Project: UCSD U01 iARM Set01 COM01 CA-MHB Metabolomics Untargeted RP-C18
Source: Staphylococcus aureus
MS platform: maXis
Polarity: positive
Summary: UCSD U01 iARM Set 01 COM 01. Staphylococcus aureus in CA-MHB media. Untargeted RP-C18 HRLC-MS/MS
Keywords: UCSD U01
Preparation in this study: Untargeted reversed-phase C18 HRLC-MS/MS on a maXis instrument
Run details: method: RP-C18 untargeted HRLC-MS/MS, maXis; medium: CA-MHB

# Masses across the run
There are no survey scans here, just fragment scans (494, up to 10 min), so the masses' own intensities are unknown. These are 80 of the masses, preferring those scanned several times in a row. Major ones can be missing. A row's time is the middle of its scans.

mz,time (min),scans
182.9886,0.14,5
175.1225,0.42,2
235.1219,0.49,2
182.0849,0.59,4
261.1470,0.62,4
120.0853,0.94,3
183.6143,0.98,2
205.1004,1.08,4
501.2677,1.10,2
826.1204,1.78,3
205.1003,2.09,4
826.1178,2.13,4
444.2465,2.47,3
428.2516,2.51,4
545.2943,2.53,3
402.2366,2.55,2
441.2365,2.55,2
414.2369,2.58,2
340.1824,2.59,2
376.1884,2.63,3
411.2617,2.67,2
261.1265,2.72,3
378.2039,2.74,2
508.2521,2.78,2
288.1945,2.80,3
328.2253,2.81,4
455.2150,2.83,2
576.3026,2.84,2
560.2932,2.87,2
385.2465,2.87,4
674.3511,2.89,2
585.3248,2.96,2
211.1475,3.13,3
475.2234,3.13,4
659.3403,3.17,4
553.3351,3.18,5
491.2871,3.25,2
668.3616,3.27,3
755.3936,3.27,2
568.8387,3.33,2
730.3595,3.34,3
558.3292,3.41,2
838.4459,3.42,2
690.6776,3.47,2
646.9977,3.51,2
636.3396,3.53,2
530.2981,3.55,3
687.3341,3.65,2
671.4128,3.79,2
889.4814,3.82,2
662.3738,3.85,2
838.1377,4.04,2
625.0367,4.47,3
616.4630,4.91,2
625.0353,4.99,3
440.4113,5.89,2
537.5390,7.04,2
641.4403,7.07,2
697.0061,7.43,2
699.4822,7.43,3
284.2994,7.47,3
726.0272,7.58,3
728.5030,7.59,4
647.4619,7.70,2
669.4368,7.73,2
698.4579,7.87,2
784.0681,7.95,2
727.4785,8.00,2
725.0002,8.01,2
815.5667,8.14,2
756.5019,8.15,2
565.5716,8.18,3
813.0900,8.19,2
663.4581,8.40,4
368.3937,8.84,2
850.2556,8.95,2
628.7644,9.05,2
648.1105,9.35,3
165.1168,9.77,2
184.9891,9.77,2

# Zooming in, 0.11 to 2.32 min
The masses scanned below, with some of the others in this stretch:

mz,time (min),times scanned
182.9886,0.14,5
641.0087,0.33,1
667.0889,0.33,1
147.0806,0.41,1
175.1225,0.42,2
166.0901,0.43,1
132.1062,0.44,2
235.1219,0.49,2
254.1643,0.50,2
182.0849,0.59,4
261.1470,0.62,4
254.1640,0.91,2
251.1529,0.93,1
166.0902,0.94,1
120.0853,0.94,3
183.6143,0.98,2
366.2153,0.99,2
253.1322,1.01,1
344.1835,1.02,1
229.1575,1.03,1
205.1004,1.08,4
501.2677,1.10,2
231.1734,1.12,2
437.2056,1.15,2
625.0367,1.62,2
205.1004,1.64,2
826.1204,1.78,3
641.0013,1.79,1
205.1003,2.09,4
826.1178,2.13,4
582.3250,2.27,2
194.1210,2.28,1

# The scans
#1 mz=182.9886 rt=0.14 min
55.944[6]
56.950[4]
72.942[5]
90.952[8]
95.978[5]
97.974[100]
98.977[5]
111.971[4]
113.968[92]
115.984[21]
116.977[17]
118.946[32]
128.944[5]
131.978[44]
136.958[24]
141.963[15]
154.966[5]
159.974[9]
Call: Reads as inorganic or metal-containing ion. A better scan would help confirm this.

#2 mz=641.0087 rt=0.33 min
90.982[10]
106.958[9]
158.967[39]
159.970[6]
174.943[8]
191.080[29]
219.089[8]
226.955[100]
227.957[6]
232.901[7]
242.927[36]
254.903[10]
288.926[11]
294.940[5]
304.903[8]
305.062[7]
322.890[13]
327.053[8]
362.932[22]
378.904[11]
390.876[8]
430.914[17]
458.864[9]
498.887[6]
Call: Reads as inorganic or metal-containing ion.

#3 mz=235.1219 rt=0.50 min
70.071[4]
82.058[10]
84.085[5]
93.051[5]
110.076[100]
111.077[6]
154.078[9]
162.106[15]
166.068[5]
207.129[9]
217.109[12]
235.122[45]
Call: Ion formula C11H15N4O2+; adduct and structure open. A better scan would help confirm this. Much of the strong signal is not assigned to this ion.

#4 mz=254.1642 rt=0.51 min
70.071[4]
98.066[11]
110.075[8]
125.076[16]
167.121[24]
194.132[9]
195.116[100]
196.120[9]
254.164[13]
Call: Best ion formula, uncertain: C11H20N5O2+. A better scan would help confirm this. Much of the strong signal is not assigned to this ion.

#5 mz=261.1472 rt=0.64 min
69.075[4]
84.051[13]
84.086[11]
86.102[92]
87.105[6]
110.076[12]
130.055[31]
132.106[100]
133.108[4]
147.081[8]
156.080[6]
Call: Best ion formula, uncertain: C11H21N2O5+. A better scan would help confirm this. Much of the strong signal is not assigned to this ion.

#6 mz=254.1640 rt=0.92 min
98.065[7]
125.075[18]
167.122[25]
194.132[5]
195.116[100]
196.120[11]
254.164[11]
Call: Ion formula C11H20N5O2+; adduct and structure open. A better scan would help confirm this. Much of the strong signal is not assigned to this ion.

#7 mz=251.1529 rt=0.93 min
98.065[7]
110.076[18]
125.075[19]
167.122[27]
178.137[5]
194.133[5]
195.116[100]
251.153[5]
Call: Best ion formula, uncertain: C12H19N4O2+. A better scan would help confirm this. Much of the strong signal is not assigned to this ion.

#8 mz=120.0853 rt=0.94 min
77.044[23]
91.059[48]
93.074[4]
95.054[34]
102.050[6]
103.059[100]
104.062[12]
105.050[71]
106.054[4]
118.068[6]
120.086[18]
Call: Best ion formula, uncertain: C5H14NS+. The call may need more than this one scan. Much of the strong signal is not assigned to this ion.

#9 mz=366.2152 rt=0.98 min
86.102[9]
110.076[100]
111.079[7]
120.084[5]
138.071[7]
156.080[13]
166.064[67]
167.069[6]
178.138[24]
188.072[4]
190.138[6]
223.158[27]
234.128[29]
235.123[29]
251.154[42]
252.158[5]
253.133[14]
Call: Ion formula C17H28N5O4+; adduct and structure open. A better scan would help confirm this.

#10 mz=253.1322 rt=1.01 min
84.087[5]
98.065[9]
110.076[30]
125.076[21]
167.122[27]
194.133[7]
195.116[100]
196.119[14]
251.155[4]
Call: Best ion formula, uncertain: C11H17N4O3+. The call may need more than this one scan. Much of the strong signal is not assigned to this ion.

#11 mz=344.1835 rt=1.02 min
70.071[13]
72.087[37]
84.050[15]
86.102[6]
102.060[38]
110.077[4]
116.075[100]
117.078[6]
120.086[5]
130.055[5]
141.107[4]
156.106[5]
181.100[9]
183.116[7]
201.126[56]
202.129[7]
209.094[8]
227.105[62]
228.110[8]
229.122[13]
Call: Best ion formula, uncertain: C15H26N3O6+. Much of the strong signal is not assigned to this ion.

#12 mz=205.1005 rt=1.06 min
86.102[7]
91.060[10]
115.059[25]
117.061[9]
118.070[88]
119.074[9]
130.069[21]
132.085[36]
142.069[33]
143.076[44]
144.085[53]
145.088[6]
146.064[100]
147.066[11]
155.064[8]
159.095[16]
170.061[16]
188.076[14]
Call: Ion C11H13N2O2+, likely [M+H]+ of C11H12N2O2; structure open. Much of the strong signal is not assigned to this ion.

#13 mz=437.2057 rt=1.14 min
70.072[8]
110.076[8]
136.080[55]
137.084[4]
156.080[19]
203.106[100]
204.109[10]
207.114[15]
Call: Ion C20H29N4O7+, likely [M+H]+ of C20H28N4O7; structure open. Likely class: Polypeptides. A better scan would help confirm this.
Ranked candidates for C20H28N4O7 [M+H]+:
  CC(NC(=O)C(N)Cc1ccc(O)cc1)C(=O)N1CCCC1C(=O)NC(CO)C(=O)O (in silico) (0.12)
  CC(N)C(=O)NC(Cc1ccc(O)cc1)C(=O)N1CCCC1C(=O)NC(CO)C(=O)O (in silico) (0.03)
  other (0.85)
Annotated peaks:
  156.080 = C11H10N+
  203.106 = C13H15O2+
  207.114 = C11H15N2O2+

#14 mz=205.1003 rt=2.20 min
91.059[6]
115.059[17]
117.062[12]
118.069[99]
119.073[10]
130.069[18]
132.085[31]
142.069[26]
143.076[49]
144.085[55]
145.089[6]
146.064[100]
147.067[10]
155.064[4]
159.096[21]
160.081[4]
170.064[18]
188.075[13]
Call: Ion C11H13N2O2+, likely [M+H]+ of C11H12N2O2; structure open. Much of the strong signal is not assigned to this ion.

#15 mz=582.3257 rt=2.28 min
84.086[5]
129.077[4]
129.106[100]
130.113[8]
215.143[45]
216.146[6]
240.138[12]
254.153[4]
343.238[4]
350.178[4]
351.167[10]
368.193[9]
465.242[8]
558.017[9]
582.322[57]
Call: Ion C26H44N7O8+, likely [M+H]+ of C26H43N7O8; structure open.

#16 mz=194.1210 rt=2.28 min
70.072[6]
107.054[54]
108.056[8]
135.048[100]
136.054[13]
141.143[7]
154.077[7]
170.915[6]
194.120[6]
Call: Formula candidates: C8H20NO2S+ 0.31.

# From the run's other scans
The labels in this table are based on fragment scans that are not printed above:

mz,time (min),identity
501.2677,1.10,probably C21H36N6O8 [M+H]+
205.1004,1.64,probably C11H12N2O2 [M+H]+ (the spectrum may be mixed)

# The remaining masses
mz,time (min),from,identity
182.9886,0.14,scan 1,probably an inorganic or metal-containing ion
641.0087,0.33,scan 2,probably an inorganic or metal-containing ion
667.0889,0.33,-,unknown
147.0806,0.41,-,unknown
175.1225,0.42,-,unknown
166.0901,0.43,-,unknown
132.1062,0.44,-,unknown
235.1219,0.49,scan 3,probably C11H15N4O2+ (the spectrum may be mixed)
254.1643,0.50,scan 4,tentatively C11H20N5O2+ (the spectrum may be mixed)
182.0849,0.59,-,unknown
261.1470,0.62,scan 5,tentatively C11H21N2O5+ (the spectrum may be mixed)
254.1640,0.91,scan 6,probably C11H20N5O2+ (the spectrum may be mixed)
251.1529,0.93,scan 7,tentatively C12H19N4O2+ (the spectrum may be mixed)
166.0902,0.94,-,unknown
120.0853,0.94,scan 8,tentatively C5H14NS+ (the spectrum may be mixed)
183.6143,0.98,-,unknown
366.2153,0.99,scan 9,probably C17H28N5O4+
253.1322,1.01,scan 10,tentatively C11H17N4O3+ (the spectrum may be mixed)
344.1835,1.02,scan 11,tentatively C15H26N3O6+ (the spectrum may be mixed)
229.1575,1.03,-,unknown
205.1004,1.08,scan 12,probably C11H12N2O2 [M+H]+ (the spectrum may be mixed)
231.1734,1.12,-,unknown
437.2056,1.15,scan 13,probably C20H28N4O7 [M+H]+
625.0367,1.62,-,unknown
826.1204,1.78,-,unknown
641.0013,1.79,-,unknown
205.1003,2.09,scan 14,probably C11H12N2O2 [M+H]+ (the spectrum may be mixed)
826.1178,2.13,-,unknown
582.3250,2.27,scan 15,probably C26H43N7O8 [M+H]+
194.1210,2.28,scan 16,unknown